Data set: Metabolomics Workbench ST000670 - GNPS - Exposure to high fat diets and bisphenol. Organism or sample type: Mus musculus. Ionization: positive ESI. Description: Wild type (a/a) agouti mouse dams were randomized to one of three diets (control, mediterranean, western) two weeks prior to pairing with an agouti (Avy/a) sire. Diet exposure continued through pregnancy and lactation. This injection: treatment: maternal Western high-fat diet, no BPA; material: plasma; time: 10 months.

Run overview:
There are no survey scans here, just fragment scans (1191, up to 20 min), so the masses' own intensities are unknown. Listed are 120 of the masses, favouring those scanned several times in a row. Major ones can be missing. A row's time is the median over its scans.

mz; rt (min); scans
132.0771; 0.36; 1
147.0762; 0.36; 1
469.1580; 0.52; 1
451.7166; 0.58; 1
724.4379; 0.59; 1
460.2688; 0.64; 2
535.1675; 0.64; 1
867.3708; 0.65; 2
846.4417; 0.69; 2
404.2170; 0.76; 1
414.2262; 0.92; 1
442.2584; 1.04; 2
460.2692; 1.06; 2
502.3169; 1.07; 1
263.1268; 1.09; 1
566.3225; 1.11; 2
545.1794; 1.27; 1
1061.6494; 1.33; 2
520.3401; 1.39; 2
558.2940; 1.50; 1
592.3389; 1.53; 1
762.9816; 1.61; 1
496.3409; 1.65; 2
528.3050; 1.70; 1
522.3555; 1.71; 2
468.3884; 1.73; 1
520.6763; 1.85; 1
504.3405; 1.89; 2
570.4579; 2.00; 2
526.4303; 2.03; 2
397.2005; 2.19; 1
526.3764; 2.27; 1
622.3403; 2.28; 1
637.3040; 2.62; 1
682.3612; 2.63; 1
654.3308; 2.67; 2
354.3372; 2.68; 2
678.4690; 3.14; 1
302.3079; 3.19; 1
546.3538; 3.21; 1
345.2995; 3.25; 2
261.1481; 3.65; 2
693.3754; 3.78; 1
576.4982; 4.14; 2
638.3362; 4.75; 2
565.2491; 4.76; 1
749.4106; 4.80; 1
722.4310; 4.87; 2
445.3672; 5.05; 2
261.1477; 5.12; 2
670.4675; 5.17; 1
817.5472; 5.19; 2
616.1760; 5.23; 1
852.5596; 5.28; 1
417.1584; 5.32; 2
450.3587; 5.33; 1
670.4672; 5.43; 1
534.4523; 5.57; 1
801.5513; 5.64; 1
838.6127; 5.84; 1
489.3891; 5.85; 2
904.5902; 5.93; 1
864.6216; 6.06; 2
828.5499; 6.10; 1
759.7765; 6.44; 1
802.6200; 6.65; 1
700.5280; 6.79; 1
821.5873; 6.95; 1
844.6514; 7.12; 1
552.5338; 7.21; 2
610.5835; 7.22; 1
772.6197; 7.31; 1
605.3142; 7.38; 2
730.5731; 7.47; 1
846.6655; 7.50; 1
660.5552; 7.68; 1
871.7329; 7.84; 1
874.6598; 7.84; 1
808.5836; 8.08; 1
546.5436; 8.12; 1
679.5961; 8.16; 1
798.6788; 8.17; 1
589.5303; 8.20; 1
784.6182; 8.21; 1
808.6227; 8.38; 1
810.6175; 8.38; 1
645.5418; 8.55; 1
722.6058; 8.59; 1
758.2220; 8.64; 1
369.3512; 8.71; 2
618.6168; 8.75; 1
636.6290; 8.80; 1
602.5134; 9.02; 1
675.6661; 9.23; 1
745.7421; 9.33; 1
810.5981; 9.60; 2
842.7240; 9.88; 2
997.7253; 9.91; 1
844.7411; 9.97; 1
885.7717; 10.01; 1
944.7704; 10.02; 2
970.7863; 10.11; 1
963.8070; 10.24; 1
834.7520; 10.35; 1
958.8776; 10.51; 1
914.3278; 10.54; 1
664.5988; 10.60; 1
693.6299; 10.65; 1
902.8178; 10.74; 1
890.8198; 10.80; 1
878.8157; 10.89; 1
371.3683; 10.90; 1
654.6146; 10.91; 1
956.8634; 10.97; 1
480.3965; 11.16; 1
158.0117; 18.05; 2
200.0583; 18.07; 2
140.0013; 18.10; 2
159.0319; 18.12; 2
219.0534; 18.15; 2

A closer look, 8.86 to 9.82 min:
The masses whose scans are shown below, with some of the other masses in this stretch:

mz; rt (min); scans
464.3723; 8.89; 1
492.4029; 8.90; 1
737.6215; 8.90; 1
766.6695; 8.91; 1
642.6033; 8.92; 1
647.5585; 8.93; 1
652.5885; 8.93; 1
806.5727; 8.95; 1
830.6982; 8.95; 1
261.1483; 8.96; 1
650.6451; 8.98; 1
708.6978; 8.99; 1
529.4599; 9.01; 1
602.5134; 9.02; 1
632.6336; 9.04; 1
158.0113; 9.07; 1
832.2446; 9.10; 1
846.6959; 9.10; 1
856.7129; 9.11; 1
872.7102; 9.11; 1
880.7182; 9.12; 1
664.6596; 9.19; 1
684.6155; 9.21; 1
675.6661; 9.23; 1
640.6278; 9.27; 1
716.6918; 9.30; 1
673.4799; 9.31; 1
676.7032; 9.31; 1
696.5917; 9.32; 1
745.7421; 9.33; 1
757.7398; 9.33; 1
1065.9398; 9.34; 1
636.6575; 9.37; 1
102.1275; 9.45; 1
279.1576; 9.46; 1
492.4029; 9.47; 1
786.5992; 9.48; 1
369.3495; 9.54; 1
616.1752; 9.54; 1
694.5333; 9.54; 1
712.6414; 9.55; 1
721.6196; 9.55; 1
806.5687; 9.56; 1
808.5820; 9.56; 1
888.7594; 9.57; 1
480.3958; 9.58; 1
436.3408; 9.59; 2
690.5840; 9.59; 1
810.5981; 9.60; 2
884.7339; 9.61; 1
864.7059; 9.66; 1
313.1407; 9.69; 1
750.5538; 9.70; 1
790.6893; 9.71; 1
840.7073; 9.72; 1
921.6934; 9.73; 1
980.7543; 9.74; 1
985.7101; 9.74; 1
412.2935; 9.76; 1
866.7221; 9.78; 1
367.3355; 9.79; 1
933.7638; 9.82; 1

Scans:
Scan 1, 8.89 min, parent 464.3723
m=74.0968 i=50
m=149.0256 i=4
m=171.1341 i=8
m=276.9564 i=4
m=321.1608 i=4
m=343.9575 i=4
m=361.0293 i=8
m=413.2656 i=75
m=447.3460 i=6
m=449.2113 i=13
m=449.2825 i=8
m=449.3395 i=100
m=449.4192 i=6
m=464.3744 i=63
Best ion formula, uncertain: C28H50NO4+. This scan alone may not settle the call. Much of the strong signal is not assigned to this ion.

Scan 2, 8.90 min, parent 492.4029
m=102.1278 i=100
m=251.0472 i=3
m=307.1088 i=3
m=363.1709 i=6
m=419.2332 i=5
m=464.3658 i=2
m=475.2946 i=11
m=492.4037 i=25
Best ion formula, uncertain: C30H54NO4+. This scan alone may not settle the call.

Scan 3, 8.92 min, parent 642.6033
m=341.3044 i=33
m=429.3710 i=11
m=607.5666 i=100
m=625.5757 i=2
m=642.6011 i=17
Lipid: DG 18:0_18:0 (C39H76O5, [M+NH4]+).
Assigned peaks: 642.6011: C39H80NO5+ (precursor); 607.5666: C39H75O4+ loss of H2O + NH3; 341.3044: C21H41O3+

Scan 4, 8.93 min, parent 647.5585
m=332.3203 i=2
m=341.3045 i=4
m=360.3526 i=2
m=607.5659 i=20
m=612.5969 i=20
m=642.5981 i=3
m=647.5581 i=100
Appears at about the same time as scan 3, and the two masses fit one molecule, C39H76O5, as [M+NH4]+ there and [M+Na]+ here. The ion is then C39H76NaO5+.
Assigned peaks: 647.5581: C39H76NaO5+ (precursor); 341.3045: C21H41O3+

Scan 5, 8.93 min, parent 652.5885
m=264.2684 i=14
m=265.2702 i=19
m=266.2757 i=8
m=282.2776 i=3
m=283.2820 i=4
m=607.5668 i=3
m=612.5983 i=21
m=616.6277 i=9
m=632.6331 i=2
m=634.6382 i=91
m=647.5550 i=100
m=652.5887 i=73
Reads as inorganic or metal-containing ion.

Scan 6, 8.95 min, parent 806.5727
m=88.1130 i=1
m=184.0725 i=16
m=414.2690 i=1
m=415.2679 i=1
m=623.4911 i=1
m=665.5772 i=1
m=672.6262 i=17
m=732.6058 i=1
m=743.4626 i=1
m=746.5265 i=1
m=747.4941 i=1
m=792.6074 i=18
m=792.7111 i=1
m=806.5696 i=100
Best ion formula, uncertain: C46H81NO8P+. This scan alone may not settle the call.

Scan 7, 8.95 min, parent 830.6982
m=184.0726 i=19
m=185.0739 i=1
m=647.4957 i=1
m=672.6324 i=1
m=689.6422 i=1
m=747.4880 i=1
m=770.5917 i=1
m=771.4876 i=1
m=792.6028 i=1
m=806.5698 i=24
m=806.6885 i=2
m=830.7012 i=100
[M+H]+ of PC O-40:1, C48H96NO7P (rule-based lipid annotation).
Assigned peaks: 830.7012: C48H97NO7P+ (precursor); 689.6422: C45H85O4+; 647.4957: C36H72O7P+; 184.0726: C5H15NO4P+

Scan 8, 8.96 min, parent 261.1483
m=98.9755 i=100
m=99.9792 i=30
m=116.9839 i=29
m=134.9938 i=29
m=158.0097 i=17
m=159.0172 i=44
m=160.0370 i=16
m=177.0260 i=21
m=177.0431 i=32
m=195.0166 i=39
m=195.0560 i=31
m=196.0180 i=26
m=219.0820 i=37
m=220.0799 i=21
Best ion formula, uncertain: C16H21O3+. This ion alone may not settle the call. Much of the strong signal is not assigned to this ion.

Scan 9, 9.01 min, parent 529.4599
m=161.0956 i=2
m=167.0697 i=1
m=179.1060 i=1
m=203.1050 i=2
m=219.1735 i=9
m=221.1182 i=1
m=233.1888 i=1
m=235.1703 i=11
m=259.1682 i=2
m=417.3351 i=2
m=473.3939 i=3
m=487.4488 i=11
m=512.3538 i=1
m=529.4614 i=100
Best ion formula, uncertain: C35H61O3+.
Assigned peaks: 529.4614: C35H61O3+ (precursor); 487.4488: C33H59O2+ loss of C2H2O; 417.3351: C27H45O3+; 259.1682: C17H23O2+; 235.1703: C15H23O2+; 233.1888: C16H25O+; 221.1182: C13H17O3+; 219.1735: C15H23O+; 203.1050: C13H15O2+; 179.1060: C11H15O2+; 167.0697: C9H11O3+; 161.0956: C11H13O+
Ranked candidates for C35H60O3 [M+H]+: CCCCCCCCCCCCCCCCCCOC(=O)C=Cc1cc(C(C)(C)C)c(O)c(C(C)(C)C)c1 (12%); not listed (88%)

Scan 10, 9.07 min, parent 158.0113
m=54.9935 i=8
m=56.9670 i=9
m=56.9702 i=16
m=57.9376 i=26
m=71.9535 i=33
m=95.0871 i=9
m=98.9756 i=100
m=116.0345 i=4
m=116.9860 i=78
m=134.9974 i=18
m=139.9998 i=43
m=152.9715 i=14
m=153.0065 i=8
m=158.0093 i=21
Reads as inorganic or metal-containing ion.

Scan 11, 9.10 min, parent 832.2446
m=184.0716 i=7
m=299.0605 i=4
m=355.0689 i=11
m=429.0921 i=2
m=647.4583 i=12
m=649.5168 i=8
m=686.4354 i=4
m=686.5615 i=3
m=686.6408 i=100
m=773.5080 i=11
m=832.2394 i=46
Reads as siloxane background ion. This scan alone may not settle the call.

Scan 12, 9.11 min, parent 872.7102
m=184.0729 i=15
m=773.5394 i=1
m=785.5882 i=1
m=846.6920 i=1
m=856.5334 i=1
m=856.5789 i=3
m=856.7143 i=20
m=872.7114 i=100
PC 42:1, C50H98NO8P, [M+H]+; phosphatidylcholine by its class-specific fragments.
Assigned peaks: 872.7114: C50H99NO8P+ (precursor); 846.6920: C48H97NO8P+ loss of C2H2; 184.0729: C5H15NO4P+

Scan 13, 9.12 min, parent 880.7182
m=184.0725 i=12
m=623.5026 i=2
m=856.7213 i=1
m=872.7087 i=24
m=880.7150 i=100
Best ion formula, uncertain: C52H99NO7P+.

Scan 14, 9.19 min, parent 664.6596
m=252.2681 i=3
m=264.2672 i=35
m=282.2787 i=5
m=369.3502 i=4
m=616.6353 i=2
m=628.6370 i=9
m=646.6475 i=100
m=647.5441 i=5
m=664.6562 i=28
Fragments are those of a ceramide. Mass fits Cer 18:1;O2/25:0, C43H85NO3, as [M+H]+.
Assigned peaks: 664.6562: C43H86NO3+ (precursor); 646.6475: C43H84NO2+ loss of H2O; 628.6370: C43H82NO+ loss of 2 H2O; 282.2787: C18H36NO+; 264.2672: C18H34N+

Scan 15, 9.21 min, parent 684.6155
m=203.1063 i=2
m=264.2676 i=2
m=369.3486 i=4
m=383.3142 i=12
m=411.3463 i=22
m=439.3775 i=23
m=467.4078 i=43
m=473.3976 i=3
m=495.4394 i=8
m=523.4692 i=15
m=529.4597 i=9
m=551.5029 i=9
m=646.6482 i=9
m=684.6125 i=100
Lipid: TG 38:0 (C41H78O6, [M+NH4]+).
Assigned peaks: 684.6125: C41H82NO6+ (precursor); 551.5029: C35H67O4+; 523.4692: C33H63O4+; 495.4394: C31H59O4+; 467.4078: C29H55O4+; 439.3775: C27H51O4+; 411.3463: C25H47O4+; 383.3142: C23H43O4+; 369.3486: C27H45+; 264.2676: C18H34N+; 203.1063: C13H15O2+

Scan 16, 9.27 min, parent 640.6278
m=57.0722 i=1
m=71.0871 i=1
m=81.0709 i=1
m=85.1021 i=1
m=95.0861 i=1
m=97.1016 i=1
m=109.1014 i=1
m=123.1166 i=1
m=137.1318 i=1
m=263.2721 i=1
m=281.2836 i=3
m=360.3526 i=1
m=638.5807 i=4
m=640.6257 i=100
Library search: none. No confident formula. Low-mass fragments fit 137.1318 C10H17+, 123.1166 C9H15+, 109.1014 C8H13+, 97.1016 C7H13+, 95.0861 C7H11+, 85.1021 C6H13+, 81.0709 C6H9+.

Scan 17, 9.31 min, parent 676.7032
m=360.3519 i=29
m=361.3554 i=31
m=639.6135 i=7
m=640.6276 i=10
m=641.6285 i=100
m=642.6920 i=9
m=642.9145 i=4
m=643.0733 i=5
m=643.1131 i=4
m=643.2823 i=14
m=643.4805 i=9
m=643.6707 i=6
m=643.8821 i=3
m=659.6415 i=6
Reads as inorganic or metal-containing ion.

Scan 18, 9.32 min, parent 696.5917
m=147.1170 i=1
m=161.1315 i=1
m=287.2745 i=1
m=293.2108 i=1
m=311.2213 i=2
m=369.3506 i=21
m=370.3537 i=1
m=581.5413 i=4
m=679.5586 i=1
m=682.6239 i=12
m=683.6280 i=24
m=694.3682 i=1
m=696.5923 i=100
Best ion formula, uncertain: C45H78NO4+. This scan alone may not settle the call.

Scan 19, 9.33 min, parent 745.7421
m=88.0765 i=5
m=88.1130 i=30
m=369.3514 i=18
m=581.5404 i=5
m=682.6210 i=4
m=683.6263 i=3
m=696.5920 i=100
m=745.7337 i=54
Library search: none. No confident formula. Low-mass fragments fit 88.1130 C5H14N+, 88.0765 C4H10NO+.

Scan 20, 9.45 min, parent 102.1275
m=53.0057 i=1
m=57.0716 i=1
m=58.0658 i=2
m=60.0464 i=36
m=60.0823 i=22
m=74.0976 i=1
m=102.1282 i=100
Best ion formula, uncertain: C6H16N+.

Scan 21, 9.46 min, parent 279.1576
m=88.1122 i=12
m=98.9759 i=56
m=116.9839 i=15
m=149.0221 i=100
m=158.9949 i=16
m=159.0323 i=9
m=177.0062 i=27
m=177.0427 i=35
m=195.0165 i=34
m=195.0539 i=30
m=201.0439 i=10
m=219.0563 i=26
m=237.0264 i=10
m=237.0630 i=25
Ion C16H23O4+, likely [M+H]+ of C16H22O4; structure open. Much of the strong signal is not assigned to this ion.

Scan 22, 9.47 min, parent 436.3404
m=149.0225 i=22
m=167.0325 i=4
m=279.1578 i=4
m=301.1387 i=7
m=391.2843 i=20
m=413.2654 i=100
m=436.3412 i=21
Ion formula C26H46NO4+; adduct and structure open. This scan alone may not settle the call. Much of the strong signal is not assigned to this ion.

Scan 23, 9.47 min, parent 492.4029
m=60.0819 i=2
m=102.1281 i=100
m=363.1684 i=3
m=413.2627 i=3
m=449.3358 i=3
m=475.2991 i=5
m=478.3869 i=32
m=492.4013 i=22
Best ion formula, uncertain: C30H54NO4+.
Assigned peaks: 492.4013: C30H54NO4+ (precursor); 478.3869: C29H52NO4+ loss of CH2; 102.1281: C6H16N+

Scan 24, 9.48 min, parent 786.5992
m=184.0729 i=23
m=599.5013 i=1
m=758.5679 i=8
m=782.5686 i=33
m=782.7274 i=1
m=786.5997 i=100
Level 3: PC 36:2 | C44H84NO8P | [M+H]+.
Assigned peaks: 786.5997: C44H85NO8P+ (precursor); 758.5679: C42H81NO8P+ loss of C2H4; 184.0729: C5H15NO4P+

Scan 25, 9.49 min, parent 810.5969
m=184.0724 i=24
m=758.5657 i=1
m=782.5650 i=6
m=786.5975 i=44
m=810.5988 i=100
Level 3: PC 38:4 | C46H84NO8P | [M+H]+. Sum composition; the individual chains are not resolved.
Assigned peaks: 810.5988: C46H85NO8P+ (precursor); 782.5650: C44H81NO8P+ loss of C2H4; 184.0724: C5H15NO4P+

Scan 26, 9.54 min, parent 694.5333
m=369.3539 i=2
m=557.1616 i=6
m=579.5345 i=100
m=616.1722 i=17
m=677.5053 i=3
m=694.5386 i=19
Ion formula C37H77NO8P+; adduct and structure open. This scan alone may not settle the call.

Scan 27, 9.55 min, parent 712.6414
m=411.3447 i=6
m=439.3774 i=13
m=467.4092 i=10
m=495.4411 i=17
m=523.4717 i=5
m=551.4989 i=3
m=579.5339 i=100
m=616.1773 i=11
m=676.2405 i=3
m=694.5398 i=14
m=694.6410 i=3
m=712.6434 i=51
Best ion formula, uncertain: C43H86NO6+.
Assigned peaks: 712.6434: C43H86NO6+ (precursor); 579.5339: C37H71O4+; 523.4717: C33H63O4+; 495.4411: C31H59O4+; 467.4092: C29H55O4+; 439.3774: C27H51O4+; 411.3447: C25H47O4+

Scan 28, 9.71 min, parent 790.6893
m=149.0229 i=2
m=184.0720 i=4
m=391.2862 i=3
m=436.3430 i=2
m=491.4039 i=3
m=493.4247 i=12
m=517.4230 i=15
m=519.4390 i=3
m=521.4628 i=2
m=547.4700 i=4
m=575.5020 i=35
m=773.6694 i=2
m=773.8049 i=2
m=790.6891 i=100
Level 3: TG 46:3 | C49H88O6 | [M+NH4]+.
Assigned peaks: 790.6891: C49H92NO6+ (precursor); 773.6694: C49H89O6+ loss of NH3; 575.5020: C37H67O4+; 547.4700: C35H63O4+; 519.4390: C33H59O4+; 517.4230: C33H57O4+; 493.4247: C31H57O4+; 436.3430: C26H46NO4+; 149.0229: C8H5O3+

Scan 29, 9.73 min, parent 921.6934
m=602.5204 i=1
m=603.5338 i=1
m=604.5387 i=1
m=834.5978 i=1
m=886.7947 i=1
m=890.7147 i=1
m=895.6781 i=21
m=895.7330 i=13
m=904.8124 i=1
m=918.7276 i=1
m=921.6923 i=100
Best ion formula, uncertain: C59H94NaO6+.

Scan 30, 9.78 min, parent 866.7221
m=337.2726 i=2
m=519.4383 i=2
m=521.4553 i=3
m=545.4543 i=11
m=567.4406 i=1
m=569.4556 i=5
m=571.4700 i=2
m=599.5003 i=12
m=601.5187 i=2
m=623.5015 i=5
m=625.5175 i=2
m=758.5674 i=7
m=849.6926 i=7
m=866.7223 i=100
Level 3: TG 52:7 | C55H92O6 | [M+NH4]+.
Assigned peaks: 866.7223: C55H96NO6+ (precursor); 849.6926: C55H93O6+ loss of NH3; 625.5175: C41H69O4+; 623.5015: C41H67O4+; 601.5187: C39H69O4+; 599.5003: C39H67O4+; 571.4700: C37H63O4+; 569.4556: C37H61O4+; 567.4406: C37H59O4+; 545.4543: C35H61O4+; 521.4553: C33H61O4+; 519.4383: C33H59O4+; 337.2726: C21H37O3+

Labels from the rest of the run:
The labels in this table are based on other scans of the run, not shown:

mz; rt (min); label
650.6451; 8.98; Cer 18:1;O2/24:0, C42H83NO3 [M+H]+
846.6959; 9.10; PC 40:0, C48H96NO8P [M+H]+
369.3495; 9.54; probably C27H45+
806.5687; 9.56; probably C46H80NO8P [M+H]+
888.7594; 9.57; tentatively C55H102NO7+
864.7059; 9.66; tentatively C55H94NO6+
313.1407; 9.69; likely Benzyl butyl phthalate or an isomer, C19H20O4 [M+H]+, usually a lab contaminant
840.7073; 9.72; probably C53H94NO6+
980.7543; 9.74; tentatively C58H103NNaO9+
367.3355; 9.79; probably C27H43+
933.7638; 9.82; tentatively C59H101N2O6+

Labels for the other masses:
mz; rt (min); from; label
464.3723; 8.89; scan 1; tentatively C28H50NO4+ (the spectrum may be mixed)
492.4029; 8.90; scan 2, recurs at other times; tentatively C30H54NO4+ (perhaps background, or a peak's tail)
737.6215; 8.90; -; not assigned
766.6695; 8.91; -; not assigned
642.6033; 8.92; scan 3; DG 18:0_18:0, C39H76O5 [M+NH4]+
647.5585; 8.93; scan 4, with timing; probably [M+Na]+ of the molecule that gives 642.6033 (DG 18:0_18:0)
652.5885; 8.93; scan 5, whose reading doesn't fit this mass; not assigned
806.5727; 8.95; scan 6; tentatively C46H81NO8P+
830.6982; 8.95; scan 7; PC O-40:1, C48H96NO7P [M+H]+
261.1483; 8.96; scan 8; tentatively C16H21O3+ (the spectrum may be mixed)
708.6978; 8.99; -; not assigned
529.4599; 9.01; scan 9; tentatively C35H61O3+
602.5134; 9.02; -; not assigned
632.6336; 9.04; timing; probably [M+H-H2O]+ of the molecule that gives 650.6451 (Cer 18:1;O2/24:0)
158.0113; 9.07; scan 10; probably an inorganic or metal-containing ion
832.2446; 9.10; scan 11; probably a siloxane background ion
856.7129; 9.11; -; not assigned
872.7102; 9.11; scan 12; PC 42:1, C50H98NO8P [M+H]+
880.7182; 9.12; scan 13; tentatively C52H99NO7P+
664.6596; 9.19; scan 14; Cer 18:1;O2/25:0, C43H85NO3 [M+H]+
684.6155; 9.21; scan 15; TG 38:0, C41H78O6 [M+NH4]+
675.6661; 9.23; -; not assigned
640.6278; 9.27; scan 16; not assigned
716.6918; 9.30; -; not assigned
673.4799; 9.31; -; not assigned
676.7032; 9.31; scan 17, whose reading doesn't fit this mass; not assigned
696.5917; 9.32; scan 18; tentatively C45H78NO4+
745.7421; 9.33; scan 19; not assigned
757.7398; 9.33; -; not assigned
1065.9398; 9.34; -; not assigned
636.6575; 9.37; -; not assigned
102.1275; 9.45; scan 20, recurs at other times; tentatively C6H16N+ (perhaps background, or a peak's tail)
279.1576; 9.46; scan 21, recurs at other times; probably C16H22O4 [M+H]+ (the spectrum may be mixed) (perhaps background, or a peak's tail)
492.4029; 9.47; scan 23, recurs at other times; tentatively C30H54NO4+ (perhaps background, or a peak's tail)
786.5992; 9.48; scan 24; PC 36:2, C44H84NO8P [M+H]+
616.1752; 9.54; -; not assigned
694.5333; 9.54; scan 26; probably C37H77NO8P+
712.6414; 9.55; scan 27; tentatively C43H86NO6+
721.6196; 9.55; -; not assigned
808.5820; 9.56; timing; probably [M+Na]+ of the molecule that gives 786.5992 (PC 36:2)
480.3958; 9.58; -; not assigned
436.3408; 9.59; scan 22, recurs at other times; probably C26H46NO4+ (the spectrum may be mixed) (perhaps background, or a peak's tail)
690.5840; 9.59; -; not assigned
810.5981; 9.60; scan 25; PC 38:4, C46H84NO8P [M+H]+
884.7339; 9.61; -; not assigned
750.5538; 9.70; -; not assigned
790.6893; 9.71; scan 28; TG 46:3, C49H88O6 [M+NH4]+
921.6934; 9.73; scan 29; tentatively C59H94NaO6+
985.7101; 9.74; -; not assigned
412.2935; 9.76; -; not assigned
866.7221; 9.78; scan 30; TG 52:7, C55H92O6 [M+NH4]+

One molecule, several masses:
- At 8.92 min, 2 masses probably come from one molecule, DG 18:0_18:0 (C39H76O5): 642.6033 [M+NH4]+ and 647.5585 [M+Na]+.
- At 8.98 min, 2 masses probably come from one molecule, Cer 18:1;O2/24:0 (C42H83NO3): 650.6451 [M+H]+ and 632.6336 [M+H-H2O]+.
- At 9.48 min, 2 masses probably come from one molecule, PC 36:2 (C44H84NO8P): 786.5992 [M+H]+ and 808.5820 [M+Na]+.